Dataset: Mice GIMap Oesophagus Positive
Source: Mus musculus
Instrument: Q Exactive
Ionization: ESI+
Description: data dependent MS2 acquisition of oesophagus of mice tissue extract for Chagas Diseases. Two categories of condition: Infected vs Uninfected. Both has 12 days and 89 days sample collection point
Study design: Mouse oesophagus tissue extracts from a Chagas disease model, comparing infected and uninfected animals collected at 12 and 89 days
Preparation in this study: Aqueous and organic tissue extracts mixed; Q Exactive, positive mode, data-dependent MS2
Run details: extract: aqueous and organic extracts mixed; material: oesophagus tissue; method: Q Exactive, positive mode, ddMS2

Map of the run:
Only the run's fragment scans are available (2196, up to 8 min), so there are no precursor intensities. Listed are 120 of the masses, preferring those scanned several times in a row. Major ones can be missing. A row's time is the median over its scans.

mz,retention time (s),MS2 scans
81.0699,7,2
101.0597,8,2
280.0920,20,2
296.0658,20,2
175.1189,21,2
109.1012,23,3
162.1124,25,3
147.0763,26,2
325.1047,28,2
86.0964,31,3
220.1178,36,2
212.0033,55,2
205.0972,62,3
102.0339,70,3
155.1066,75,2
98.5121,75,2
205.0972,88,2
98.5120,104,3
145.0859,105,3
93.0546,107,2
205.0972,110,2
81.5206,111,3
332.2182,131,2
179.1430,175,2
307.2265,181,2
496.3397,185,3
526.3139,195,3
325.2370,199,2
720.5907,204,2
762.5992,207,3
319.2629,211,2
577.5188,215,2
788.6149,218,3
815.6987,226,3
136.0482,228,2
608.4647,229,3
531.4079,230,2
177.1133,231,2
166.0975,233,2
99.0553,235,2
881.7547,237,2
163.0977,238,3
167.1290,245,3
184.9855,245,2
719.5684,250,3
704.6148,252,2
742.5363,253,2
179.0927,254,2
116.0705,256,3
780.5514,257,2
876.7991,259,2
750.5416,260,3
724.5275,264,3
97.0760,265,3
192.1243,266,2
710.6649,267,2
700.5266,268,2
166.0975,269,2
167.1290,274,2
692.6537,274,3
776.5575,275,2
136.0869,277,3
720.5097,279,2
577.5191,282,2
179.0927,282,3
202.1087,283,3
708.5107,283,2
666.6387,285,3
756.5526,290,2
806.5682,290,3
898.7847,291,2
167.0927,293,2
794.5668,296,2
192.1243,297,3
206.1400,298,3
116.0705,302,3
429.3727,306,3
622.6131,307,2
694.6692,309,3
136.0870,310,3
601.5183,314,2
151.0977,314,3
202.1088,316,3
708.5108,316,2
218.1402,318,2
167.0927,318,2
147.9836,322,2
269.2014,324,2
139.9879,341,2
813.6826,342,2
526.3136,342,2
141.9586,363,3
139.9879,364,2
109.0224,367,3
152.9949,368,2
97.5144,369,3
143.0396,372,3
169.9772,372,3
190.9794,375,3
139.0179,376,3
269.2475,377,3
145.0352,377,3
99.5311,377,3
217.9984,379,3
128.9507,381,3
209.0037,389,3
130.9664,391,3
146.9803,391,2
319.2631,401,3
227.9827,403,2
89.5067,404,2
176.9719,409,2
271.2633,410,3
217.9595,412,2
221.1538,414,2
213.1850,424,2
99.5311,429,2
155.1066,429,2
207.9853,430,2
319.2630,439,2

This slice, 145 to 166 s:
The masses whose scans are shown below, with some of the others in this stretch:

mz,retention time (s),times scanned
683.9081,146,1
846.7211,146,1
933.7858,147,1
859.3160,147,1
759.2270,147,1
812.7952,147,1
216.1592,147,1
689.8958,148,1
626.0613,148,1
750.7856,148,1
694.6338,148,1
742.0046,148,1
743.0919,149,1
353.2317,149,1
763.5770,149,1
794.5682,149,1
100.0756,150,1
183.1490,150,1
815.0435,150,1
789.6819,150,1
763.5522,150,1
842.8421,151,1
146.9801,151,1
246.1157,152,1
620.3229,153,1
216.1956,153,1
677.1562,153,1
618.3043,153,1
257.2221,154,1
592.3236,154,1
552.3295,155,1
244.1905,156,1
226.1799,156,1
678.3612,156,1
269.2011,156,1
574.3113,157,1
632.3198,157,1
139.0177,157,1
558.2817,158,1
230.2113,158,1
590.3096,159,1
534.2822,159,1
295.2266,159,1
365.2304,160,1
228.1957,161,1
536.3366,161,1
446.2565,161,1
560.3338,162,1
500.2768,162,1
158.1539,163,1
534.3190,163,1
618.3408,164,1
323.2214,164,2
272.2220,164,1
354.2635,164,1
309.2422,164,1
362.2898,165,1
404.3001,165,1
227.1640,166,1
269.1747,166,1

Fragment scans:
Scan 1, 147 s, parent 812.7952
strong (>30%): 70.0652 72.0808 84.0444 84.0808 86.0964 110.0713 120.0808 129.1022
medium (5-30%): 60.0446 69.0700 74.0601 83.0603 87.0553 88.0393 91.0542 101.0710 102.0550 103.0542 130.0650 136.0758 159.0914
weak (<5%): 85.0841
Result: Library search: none. Formula: undetermined. By mass alone: 159.0914 C10H11N2+, 136.0758 C8H10NO+, 130.0650 C9H8N+, 129.1022 C6H13N2O+, 120.0808 C8H10N+, 110.0713 C5H8N3+, 103.0542 C8H7+, 102.0550 C4H8NO2+, 101.0710 C4H9N2O+, 91.0542 C7H7+, 88.0393 C3H6NO2+, 87.0553 C3H7N2O+, 86.0964 C5H12N+, 84.0808 C5H10N+, 84.0444 C4H6NO+, 83.0603 C4H7N2+, 74.0601 C3H8NO+, 72.0808 C4H10N+, 70.0652 C4H8N+, 69.0700 C5H9+, 60.0446 C2H6NO+.

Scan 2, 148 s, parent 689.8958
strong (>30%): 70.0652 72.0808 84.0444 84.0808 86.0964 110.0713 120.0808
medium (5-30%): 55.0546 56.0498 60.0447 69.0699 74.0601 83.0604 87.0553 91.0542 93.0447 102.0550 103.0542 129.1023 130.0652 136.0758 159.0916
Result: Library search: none. Formula: undetermined. By mass alone: 159.0916 C10H11N2+, 136.0758 C8H10NO+, 130.0652 C9H8N+, 129.1023 C6H13N2O+, 120.0808 C8H10N+, 110.0713 C5H8N3+, 103.0542 C8H7+, 102.0550 C4H8NO2+, 93.0447 C5H5N2+, 91.0542 C7H7+, 87.0553 C3H7N2O+, 86.0964 C5H12N+, 84.0808 C5H10N+, 84.0444 C4H6NO+, 83.0604 C4H7N2+, 74.0601 C3H8NO+, 72.0808 C4H10N+, 70.0652 C4H8N+, 69.0699 C5H9+, 60.0447 C2H6NO+, 56.0498 C3H6N+, 55.0546 C4H7+.

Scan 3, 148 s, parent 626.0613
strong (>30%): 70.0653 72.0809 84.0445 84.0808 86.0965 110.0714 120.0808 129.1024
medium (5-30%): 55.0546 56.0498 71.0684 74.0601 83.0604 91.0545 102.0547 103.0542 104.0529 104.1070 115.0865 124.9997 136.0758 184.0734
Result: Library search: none. Formula: undetermined. By mass alone: 136.0758 C8H10NO+, 129.1024 C6H13N2O+, 120.0808 C8H10N+, 115.0865 C5H11N2O+, 110.0714 C5H8N3+, 104.1070 C5H14NO+, 103.0542 C8H7+, 102.0547 C4H8NO2+, 91.0545 C7H7+, 86.0965 C5H12N+, 84.0808 C5H10N+, 84.0445 C4H6NO+, 83.0604 C4H7N2+, 74.0601 C3H8NO+, 72.0809 C4H10N+, 70.0653 C4H8N+, 56.0498 C3H6N+, 55.0546 C4H7+.

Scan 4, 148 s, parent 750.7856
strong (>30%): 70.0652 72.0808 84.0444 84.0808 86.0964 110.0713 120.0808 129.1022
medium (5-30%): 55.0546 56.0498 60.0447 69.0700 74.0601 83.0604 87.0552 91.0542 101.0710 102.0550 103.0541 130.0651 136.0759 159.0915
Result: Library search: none. Candidate ion formulas, none certain: C53H100N+ 0.34. By mass alone: 159.0915 C10H11N2+, 136.0759 C8H10NO+, 130.0651 C9H8N+, 129.1022 C6H13N2O+, 120.0808 C8H10N+, 110.0713 C5H8N3+, 103.0541 C8H7+, 102.0550 C4H8NO2+, 101.0710 C4H9N2O+, 91.0542 C7H7+, 87.0552 C3H7N2O+, 86.0964 C5H12N+, 84.0808 C5H10N+, 84.0444 C4H6NO+, 83.0604 C4H7N2+, 74.0601 C3H8NO+, 72.0808 C4H10N+, 70.0652 C4H8N+, 69.0700 C5H9+, 60.0447 C2H6NO+, 56.0498 C3H6N+, 55.0546 C4H7+.

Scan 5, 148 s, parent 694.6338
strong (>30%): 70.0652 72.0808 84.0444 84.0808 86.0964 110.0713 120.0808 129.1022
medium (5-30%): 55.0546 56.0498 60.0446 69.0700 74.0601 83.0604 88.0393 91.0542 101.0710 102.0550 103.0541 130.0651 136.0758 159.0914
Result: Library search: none. Formula: undetermined. By mass alone: 159.0914 C10H11N2+, 136.0758 C8H10NO+, 130.0651 C9H8N+, 129.1022 C6H13N2O+, 120.0808 C8H10N+, 110.0713 C5H8N3+, 103.0541 C8H7+, 102.0550 C4H8NO2+, 101.0710 C4H9N2O+, 91.0542 C7H7+, 88.0393 C3H6NO2+, 86.0964 C5H12N+, 84.0808 C5H10N+, 84.0444 C4H6NO+, 83.0604 C4H7N2+, 74.0601 C3H8NO+, 72.0808 C4H10N+, 70.0652 C4H8N+, 69.0700 C5H9+, 60.0446 C2H6NO+, 56.0498 C3H6N+, 55.0546 C4H7+.

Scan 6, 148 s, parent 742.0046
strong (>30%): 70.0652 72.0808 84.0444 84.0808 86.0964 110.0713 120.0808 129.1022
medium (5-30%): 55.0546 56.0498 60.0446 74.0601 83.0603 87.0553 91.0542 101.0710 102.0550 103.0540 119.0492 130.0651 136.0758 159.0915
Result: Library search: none. Formula: undetermined. By mass alone: 159.0915 C10H11N2+, 136.0758 C8H10NO+, 130.0651 C9H8N+, 129.1022 C6H13N2O+, 120.0808 C8H10N+, 110.0713 C5H8N3+, 103.0540 C8H7+, 102.0550 C4H8NO2+, 101.0710 C4H9N2O+, 91.0542 C7H7+, 87.0553 C3H7N2O+, 86.0964 C5H12N+, 84.0808 C5H10N+, 84.0444 C4H6NO+, 83.0603 C4H7N2+, 74.0601 C3H8NO+, 72.0808 C4H10N+, 70.0652 C4H8N+, 60.0446 C2H6NO+, 56.0498 C3H6N+, 55.0546 C4H7+.

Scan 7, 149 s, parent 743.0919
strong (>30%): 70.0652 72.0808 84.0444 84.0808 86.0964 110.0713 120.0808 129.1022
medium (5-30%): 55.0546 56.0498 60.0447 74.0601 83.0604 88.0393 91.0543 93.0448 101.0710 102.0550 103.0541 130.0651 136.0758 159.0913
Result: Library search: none. Formula: undetermined. By mass alone: 159.0913 C10H11N2+, 136.0758 C8H10NO+, 130.0651 C9H8N+, 129.1022 C6H13N2O+, 120.0808 C8H10N+, 110.0713 C5H8N3+, 103.0541 C8H7+, 102.0550 C4H8NO2+, 101.0710 C4H9N2O+, 93.0448 C5H5N2+, 91.0543 C7H7+, 88.0393 C3H6NO2+, 86.0964 C5H12N+, 84.0808 C5H10N+, 84.0444 C4H6NO+, 83.0604 C4H7N2+, 74.0601 C3H8NO+, 72.0808 C4H10N+, 70.0652 C4H8N+, 60.0447 C2H6NO+, 56.0498 C3H6N+, 55.0546 C4H7+.

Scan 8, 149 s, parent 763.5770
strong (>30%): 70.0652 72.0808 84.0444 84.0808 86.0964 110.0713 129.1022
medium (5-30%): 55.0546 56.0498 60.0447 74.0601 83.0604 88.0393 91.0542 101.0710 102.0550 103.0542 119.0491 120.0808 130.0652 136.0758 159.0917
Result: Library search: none. Formula: undetermined. By mass alone: 159.0917 C10H11N2+, 136.0758 C8H10NO+, 130.0652 C9H8N+, 129.1022 C6H13N2O+, 120.0808 C8H10N+, 110.0713 C5H8N3+, 103.0542 C8H7+, 102.0550 C4H8NO2+, 101.0710 C4H9N2O+, 91.0542 C7H7+, 88.0393 C3H6NO2+, 86.0964 C5H12N+, 84.0808 C5H10N+, 84.0444 C4H6NO+, 83.0604 C4H7N2+, 74.0601 C3H8NO+, 72.0808 C4H10N+, 70.0652 C4H8N+, 60.0447 C2H6NO+, 56.0498 C3H6N+, 55.0546 C4H7+.

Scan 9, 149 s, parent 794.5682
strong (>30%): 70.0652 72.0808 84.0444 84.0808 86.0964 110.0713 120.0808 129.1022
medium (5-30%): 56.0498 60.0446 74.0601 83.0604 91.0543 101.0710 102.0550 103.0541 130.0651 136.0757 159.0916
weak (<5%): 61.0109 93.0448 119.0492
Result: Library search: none. Formula: undetermined. By mass alone: 159.0916 C10H11N2+, 136.0757 C8H10NO+, 130.0651 C9H8N+, 129.1022 C6H13N2O+, 120.0808 C8H10N+, 110.0713 C5H8N3+, 103.0541 C8H7+, 102.0550 C4H8NO2+, 101.0710 C4H9N2O+, 91.0543 C7H7+, 86.0964 C5H12N+, 84.0808 C5H10N+, 84.0444 C4H6NO+, 83.0604 C4H7N2+, 74.0601 C3H8NO+, 72.0808 C4H10N+, 70.0652 C4H8N+, 60.0446 C2H6NO+, 56.0498 C3H6N+.

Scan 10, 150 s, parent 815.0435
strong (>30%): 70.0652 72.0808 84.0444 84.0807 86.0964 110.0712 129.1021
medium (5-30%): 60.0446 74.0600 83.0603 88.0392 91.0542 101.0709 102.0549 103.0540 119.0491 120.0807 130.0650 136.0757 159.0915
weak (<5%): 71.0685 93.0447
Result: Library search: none. Formula: undetermined. By mass alone: 159.0915 C10H11N2+, 136.0757 C8H10NO+, 130.0650 C9H8N+, 129.1021 C6H13N2O+, 120.0807 C8H10N+, 110.0712 C5H8N3+, 103.0540 C8H7+, 102.0549 C4H8NO2+, 101.0709 C4H9N2O+, 91.0542 C7H7+, 88.0392 C3H6NO2+, 86.0964 C5H12N+, 84.0807 C5H10N+, 84.0444 C4H6NO+, 83.0603 C4H7N2+, 74.0600 C3H8NO+, 72.0808 C4H10N+, 70.0652 C4H8N+, 60.0446 C2H6NO+.

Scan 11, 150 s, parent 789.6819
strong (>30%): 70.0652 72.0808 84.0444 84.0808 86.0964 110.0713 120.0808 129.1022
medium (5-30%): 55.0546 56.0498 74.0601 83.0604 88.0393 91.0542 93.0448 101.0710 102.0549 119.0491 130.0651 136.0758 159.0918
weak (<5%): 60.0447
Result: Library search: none. Formula: undetermined. By mass alone: 159.0918 C10H11N2+, 136.0758 C8H10NO+, 130.0651 C9H8N+, 129.1022 C6H13N2O+, 120.0808 C8H10N+, 110.0713 C5H8N3+, 102.0549 C4H8NO2+, 101.0710 C4H9N2O+, 93.0448 C5H5N2+, 91.0542 C7H7+, 88.0393 C3H6NO2+, 86.0964 C5H12N+, 84.0808 C5H10N+, 84.0444 C4H6NO+, 83.0604 C4H7N2+, 74.0601 C3H8NO+, 72.0808 C4H10N+, 70.0652 C4H8N+, 56.0498 C3H6N+, 55.0546 C4H7+.

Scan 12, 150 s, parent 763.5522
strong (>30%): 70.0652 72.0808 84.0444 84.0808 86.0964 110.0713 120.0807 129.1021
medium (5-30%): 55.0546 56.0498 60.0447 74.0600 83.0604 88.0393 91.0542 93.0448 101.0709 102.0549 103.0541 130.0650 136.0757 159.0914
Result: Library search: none. Formula: undetermined. By mass alone: 159.0914 C10H11N2+, 136.0757 C8H10NO+, 130.0650 C9H8N+, 129.1021 C6H13N2O+, 120.0807 C8H10N+, 110.0713 C5H8N3+, 103.0541 C8H7+, 102.0549 C4H8NO2+, 101.0709 C4H9N2O+, 93.0448 C5H5N2+, 91.0542 C7H7+, 88.0393 C3H6NO2+, 86.0964 C5H12N+, 84.0808 C5H10N+, 84.0444 C4H6NO+, 83.0604 C4H7N2+, 74.0600 C3H8NO+, 72.0808 C4H10N+, 70.0652 C4H8N+, 60.0447 C2H6NO+, 56.0498 C3H6N+, 55.0546 C4H7+.

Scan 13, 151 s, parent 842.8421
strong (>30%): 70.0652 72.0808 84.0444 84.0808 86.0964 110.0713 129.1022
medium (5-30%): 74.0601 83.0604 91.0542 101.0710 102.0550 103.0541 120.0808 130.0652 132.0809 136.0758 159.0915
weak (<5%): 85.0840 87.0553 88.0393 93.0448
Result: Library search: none. Formula: undetermined. By mass alone: 159.0915 C10H11N2+, 136.0758 C8H10NO+, 132.0809 C9H10N+, 130.0652 C9H8N+, 129.1022 C6H13N2O+, 120.0808 C8H10N+, 110.0713 C5H8N3+, 103.0541 C8H7+, 102.0550 C4H8NO2+, 101.0710 C4H9N2O+, 91.0542 C7H7+, 86.0964 C5H12N+, 84.0808 C5H10N+, 84.0444 C4H6NO+, 83.0604 C4H7N2+, 74.0601 C3H8NO+, 72.0808 C4H10N+, 70.0652 C4H8N+.

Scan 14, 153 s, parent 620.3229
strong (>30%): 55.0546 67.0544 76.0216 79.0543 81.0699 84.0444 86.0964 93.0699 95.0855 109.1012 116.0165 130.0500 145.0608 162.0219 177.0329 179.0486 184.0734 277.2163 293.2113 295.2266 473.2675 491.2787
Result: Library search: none. Formula: undetermined. By mass alone: 145.0608 C5H9N2O3+, 130.0500 C5H8NO3+, 109.1012 C8H13+, 95.0855 C7H11+, 93.0699 C7H9+, 86.0964 C5H12N+, 84.0444 C4H6NO+, 81.0699 C6H9+, 79.0543 C6H7+, 67.0544 C5H7+, 55.0546 C4H7+.

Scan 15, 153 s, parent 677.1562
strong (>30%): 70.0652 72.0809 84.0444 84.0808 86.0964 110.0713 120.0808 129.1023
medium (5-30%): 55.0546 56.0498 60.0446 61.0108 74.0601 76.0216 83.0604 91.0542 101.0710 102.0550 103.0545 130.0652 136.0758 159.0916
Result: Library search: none. Formula: undetermined. By mass alone: 159.0916 C10H11N2+, 136.0758 C8H10NO+, 130.0652 C9H8N+, 129.1023 C6H13N2O+, 120.0808 C8H10N+, 110.0713 C5H8N3+, 103.0545 C8H7+, 102.0550 C4H8NO2+, 101.0710 C4H9N2O+, 91.0542 C7H7+, 86.0964 C5H12N+, 84.0808 C5H10N+, 84.0444 C4H6NO+, 83.0604 C4H7N2+, 74.0601 C3H8NO+, 72.0809 C4H10N+, 70.0652 C4H8N+, 60.0446 C2H6NO+, 56.0498 C3H6N+, 55.0546 C4H7+.

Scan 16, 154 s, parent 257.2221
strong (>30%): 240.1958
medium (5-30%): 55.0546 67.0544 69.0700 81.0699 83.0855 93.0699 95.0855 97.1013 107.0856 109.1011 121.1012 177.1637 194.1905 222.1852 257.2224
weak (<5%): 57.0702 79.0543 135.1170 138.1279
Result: Ion C14H29N2O2+, likely [M+H]+ of C14H28N2O2; structure open. Class: Fatty Acyls.
Annotated peaks:
- 55.0546: C4H7+
- 57.0702: C4H9+
- 67.0544: C5H7+
- 69.0700: C5H9+
- 79.0543: C6H7+
- 81.0699: C6H9+
- 83.0855: C6H11+
- 93.0699: C7H9+
- 95.0855: C7H11+
- 97.1013: C7H13+
- 107.0856: C8H11+
- 109.1011: C8H13+
- 121.1012: C9H13+
- 135.1170: C10H15+
- 138.1279: C9H16N+
- 177.1637: C13H21+
- 194.1905: C13H24N+ (CH5NO2 lost)
- 222.1852: C14H24NO+ (H2O + NH3 lost)
- 240.1958: C14H26NO2+ (NH3 lost)
- 257.2224: precursor
Candidates, with the chance of each:
- tetradecanediamide, NC(=O)CCCCCCCCCCCCC(N)=O as [M+H]+ (44%)
- 13-cyanotridecanoic acid, N#CCCCCCCCCCCCCC(=O)O as [M+NH4]+ (7%)
- other (49%)

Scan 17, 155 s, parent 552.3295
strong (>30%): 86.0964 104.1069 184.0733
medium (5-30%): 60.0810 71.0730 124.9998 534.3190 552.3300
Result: A weak lead: LPC 18:2;O2, C26H50NO9P, [M+H]+.
Annotated peaks:
- 60.0810: C3H10N+
- 86.0964: C5H12N+
- 104.1069: C5H14NO+
- 124.9998: C2H6O4P+
- 184.0733: C5H15NO4P+
- 534.3190: C26H49NO8P+ (H2O lost)
- 552.3300: precursor

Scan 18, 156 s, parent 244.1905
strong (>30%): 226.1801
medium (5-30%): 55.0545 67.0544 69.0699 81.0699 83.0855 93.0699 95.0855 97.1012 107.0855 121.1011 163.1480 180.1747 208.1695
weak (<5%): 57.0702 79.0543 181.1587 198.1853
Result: Ion C13H26NO3+, likely [M+H]+ of C13H25NO3; structure open. Class: Fatty Acyls.
Annotated peaks:
- 55.0545: C4H7+
- 57.0702: C4H9+
- 67.0544: C5H7+
- 69.0699: C5H9+
- 79.0543: C6H7+
- 81.0699: C6H9+
- 83.0855: C6H11+
- 93.0699: C7H9+
- 95.0855: C7H11+
- 97.1012: C7H13+
- 107.0855: C8H11+
- 121.1011: C9H13+
- 163.1480: C12H19+
- 180.1747: C12H22N+ (CH2O2 + H2O lost)
- 181.1587: C12H21O+ (CH5NO2 lost)
- 198.1853: C12H24NO+ (CH2O2 lost)
- 208.1695: C13H22NO+ (2 H2O lost)
- 226.1801: C13H24NO2+ (H2O lost)
Candidates for C13H25NO3 [M+H]+, with the chance of each:
- 13-amino-13-oxotridecanoic acid, NC(=O)CCCCCCCCCCCC(=O)O (in silico) (21%)
- other (79%)

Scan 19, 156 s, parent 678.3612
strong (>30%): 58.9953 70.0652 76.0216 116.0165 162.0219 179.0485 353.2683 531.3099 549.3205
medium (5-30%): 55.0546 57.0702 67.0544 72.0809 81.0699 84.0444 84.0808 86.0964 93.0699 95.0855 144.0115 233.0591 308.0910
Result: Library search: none. Formula: undetermined. Neutral losses: C5H7NO3 to 549.3205. By mass alone: 95.0855 C7H11+, 93.0699 C7H9+, 86.0964 C5H12N+, 84.0808 C5H10N+, 84.0444 C4H6NO+, 81.0699 C6H9+, 72.0809 C4H10N+, 70.0652 C4H8N+, 67.0544 C5H7+, 57.0702 C4H9+, 55.0546 C4H7+.

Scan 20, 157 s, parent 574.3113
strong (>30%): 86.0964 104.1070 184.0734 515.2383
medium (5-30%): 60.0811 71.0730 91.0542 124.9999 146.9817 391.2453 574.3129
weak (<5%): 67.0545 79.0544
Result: Elutes with scan 17, and together they fit one molecule, C26H50NO9P, as [M+H]+ there and [M+Na]+ here. That would make the ion C26H50NNaO9P+.
Annotated peaks:
- 60.0811: C3H10N+
- 67.0545: C5H7+
- 79.0544: C6H7+
- 86.0964: C5H12N+
- 91.0542: C7H7+
- 104.1070: C5H14NO+
- 146.9817: C2H5NaO4P+
- 391.2453: C21H36NaO5+
- 515.2383: C23H41NaO9P+ (C3H9N lost)
- 574.3129: precursor

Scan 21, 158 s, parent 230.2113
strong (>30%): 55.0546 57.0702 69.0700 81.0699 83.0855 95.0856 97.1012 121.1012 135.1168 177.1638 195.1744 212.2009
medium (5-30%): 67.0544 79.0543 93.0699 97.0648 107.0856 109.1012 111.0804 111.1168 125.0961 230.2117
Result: Ion C13H28NO2+, likely [M+H]+ of C13H27NO2; structure open. Class: Fatty Acyls.
Annotated peaks:
- 55.0546: C4H7+
- 57.0702: C4H9+
- 67.0544: C5H7+
- 69.0700: C5H9+
- 79.0543: C6H7+
- 81.0699: C6H9+
- 83.0855: C6H11+
- 93.0699: C7H9+
- 95.0856: C7H11+
- 97.0648: C6H9O+
- 97.1012: C7H13+
- 107.0856: C8H11+
- 109.1012: C8H13+
- 111.0804: C7H11O+
- 111.1168: C8H15+
- 121.1012: C9H13+
- 125.0961: C8H13O+
- 135.1168: C10H15+
- 177.1638: C13H21+ (2 H2O + NH3 lost)
- 195.1744: C13H23O+ (H2O + NH3 lost)
- 212.2009: C13H26NO+ (H2O lost)
- 230.2117: precursor
Candidates for C13H27NO2 [M+H]+, with the chance of each:
- NC(=O)CCCCCCCCCCCCO (in silico) (7%)
- 13-amino-tridecanoic acid, NCCCCCCCCCCCCC(=O)O (5%)
- 12-aminotridecanoic acid, CC(N)CCCCCCCCCCC(=O)O (5%)
- other (83%)

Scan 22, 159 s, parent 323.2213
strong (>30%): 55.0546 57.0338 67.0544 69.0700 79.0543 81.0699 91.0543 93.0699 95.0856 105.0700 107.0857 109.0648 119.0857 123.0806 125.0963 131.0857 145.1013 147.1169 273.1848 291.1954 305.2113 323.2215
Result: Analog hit: FA 18:3;O2 | [M+H-H2O]+ | delta +30.0106 | +CH2O. 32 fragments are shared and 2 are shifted. That gives C19H31O4+. The formula is firmer than the structure.
Annotated peaks:
- 55.0546: C4H7+
- 57.0338: C3H5O+
- 67.0544: C5H7+
- 69.0700: C5H9+
- 79.0543: C6H7+
- 81.0699: C6H9+
- 91.0543: C7H7+
- 93.0699: C7H9+
- 95.0856: C7H11+
- 105.0700: C8H9+
- 107.0857: C8H11+
- 109.0648: C7H9O+
- 119.0857: C9H11+
- 123.0806: C8H11O+
- 125.0963: C8H13O+
- 131.0857: C10H11+
- 145.1013: C11H13+
- 147.1169: C11H15+
- 305.2113: C19H29O3+ (H2O lost)
- 323.2215: precursor

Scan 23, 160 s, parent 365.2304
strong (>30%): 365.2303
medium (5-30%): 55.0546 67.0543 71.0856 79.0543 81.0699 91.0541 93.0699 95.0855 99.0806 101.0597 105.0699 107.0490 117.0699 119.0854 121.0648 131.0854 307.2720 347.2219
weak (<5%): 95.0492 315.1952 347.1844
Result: Ion formula probably C19H34NaO5+. This ion alone may not settle the call.
Annotated peaks:
- 55.0546: C4H7+
- 67.0543: C5H7+
- 71.0856: C5H11+
- 79.0543: C6H7+
- 81.0699: C6H9+
- 91.0541: C7H7+
- 93.0699: C7H9+
- 95.0492: C6H7O+
- 95.0855: C7H11+
- 99.0806: C6H11O+
- 101.0597: C5H9O2+
- 105.0699: C8H9+
- 107.0490: C7H7O+
- 117.0699: C9H9+
- 119.0854: C9H11+
- 121.0648: C8H9O+
- 131.0854: C10H11+
- 365.2303: precursor

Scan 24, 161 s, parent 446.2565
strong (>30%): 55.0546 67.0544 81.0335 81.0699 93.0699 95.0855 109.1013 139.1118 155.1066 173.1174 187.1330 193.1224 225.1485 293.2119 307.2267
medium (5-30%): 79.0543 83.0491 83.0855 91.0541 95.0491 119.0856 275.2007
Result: Ion formula probably C22H40NO6S+.
Annotated peaks:
- 55.0546: C4H7+
- 67.0544: C5H7+
- 79.0543: C6H7+
- 81.0335: C5H5O+
- 81.0699: C6H9+
- 83.0491: C5H7O+
- 83.0855: C6H11+
- 91.0541: C7H7+
- 93.0699: C7H9+
- 95.0491: C6H7O+
- 95.0855: C7H11+
- 109.1013: C8H13+
- 119.0856: C9H11+
- 139.1118: C9H15O+
- 155.1066: C9H15O2+
- 173.1174: C9H17O3+
- 187.1330: C10H19O3+
- 193.1224: C12H17O2+
- 225.1485: C13H21O3+
- 275.2007: C18H27O2+
- 293.2119: C18H29O3+
- 307.2267: C19H31O3+

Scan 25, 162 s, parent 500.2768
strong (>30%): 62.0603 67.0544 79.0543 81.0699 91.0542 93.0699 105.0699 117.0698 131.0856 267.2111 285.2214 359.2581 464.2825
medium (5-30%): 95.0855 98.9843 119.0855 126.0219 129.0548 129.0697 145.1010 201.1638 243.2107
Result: lysophosphatidylethanolamine; LPE 20:5; C25H42NO7P; [M+H]+.
Annotated peaks:
- 62.0603: C2H8NO+
- 67.0544: C5H7+
- 79.0543: C6H7+
- 81.0699: C6H9+
- 91.0542: C7H7+
- 93.0699: C7H9+
- 95.0855: C7H11+
- 98.9843: H4O4P+
- 105.0699: C8H9+
- 117.0698: C9H9+
- 119.0855: C9H11+
- 129.0548: C6H9O3+
- 129.0697: C10H9+
- 131.0856: C10H11+
- 145.1010: C11H13+
- 201.1638: C15H21+
- 243.2107: C18H27+
- 267.2111: C20H27+
- 285.2214: C20H29O+
- 359.2581: C23H35O3+

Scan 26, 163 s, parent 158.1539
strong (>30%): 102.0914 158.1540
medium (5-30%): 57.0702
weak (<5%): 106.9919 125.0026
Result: Ion C9H20NO+, likely [M+H]+ of C9H19NO; structure open.
Annotated peaks:
- 57.0702: C4H9+
- 102.0914: C5H12NO+ (C4H8 lost)
- 158.1540: precursor

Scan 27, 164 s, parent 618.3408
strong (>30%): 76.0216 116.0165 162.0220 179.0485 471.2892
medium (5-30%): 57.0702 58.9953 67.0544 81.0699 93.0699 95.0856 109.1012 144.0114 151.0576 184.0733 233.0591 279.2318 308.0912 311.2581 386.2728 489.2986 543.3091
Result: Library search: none. Formula: undetermined. Neutral losses: C2H5NO2 to 543.3091, C5H7NO3 to 489.2986. By mass alone: 109.1012 C8H13+, 95.0856 C7H11+, 93.0699 C7H9+, 81.0699 C6H9+, 67.0544 C5H7+, 57.0702 C4H9+.

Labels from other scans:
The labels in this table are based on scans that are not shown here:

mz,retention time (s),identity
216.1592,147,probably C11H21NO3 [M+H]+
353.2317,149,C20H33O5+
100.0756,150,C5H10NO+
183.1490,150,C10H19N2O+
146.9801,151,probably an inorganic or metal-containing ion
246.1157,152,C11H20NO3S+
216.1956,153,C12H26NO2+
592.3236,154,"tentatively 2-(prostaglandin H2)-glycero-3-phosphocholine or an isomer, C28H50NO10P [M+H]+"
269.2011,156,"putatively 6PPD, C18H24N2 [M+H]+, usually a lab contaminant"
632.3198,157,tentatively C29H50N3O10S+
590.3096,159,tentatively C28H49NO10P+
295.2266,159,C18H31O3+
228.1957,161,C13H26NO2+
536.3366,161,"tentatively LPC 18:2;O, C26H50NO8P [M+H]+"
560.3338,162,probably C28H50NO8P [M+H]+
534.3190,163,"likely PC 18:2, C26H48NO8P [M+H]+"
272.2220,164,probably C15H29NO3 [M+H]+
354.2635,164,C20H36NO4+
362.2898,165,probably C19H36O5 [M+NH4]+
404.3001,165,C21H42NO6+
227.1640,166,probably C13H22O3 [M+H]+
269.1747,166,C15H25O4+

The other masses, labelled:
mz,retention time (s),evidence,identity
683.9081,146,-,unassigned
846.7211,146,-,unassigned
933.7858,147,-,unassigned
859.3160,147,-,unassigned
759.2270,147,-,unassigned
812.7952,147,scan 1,unassigned
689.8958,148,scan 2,unassigned
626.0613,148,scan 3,unassigned
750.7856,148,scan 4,unassigned
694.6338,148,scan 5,unassigned
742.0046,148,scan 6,unassigned
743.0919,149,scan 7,unassigned
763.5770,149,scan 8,unassigned
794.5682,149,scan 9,unassigned
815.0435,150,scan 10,unassigned
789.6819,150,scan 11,unassigned
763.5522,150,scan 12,unassigned
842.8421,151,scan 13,unassigned
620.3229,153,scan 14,unassigned
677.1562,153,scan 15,unassigned
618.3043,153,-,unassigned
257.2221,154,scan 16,probably C14H28N2O2 [M+H]+
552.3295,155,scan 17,"tentatively LPC 18:2;O2, C26H50NO9P [M+H]+"
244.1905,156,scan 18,probably C13H25NO3 [M+H]+
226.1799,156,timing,probably [M+H-H2O]+ of the molecule that gives 244.1905 (C13H25NO3)
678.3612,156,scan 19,unassigned
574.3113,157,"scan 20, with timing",probably [M+Na]+ of the molecule that gives 552.3295 (tentatively LPC 18:2;O2)
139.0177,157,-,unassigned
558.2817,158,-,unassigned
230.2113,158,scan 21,probably C13H27NO2 [M+H]+
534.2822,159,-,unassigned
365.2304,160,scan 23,tentatively C19H34NaO5+
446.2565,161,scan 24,tentatively C22H40NO6S+
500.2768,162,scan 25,"LPE 20:5, C25H42NO7P [M+H]+"
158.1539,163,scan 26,probably C9H19NO [M+H]+
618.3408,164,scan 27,unassigned
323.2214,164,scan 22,C19H31O4+
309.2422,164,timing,probably [M+H-2H2O]+ of the molecule that gives 362.2898 (C19H36O5)

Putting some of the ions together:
- At 155 s, 2 masses probably come from one molecule, tentatively LPC 18:2;O2 (C26H50NO9P): 552.3295 [M+H]+ and 574.3113 [M+Na]+.
- At 156 s, 2 masses probably come from one molecule, C13H25NO3: 244.1905 [M+H]+ and 226.1799 [M+H-H2O]+.
- At 165 s, 2 masses probably come from one molecule, C19H36O5: 362.2898 [M+NH4]+ and 309.2422 [M+H-2H2O]+.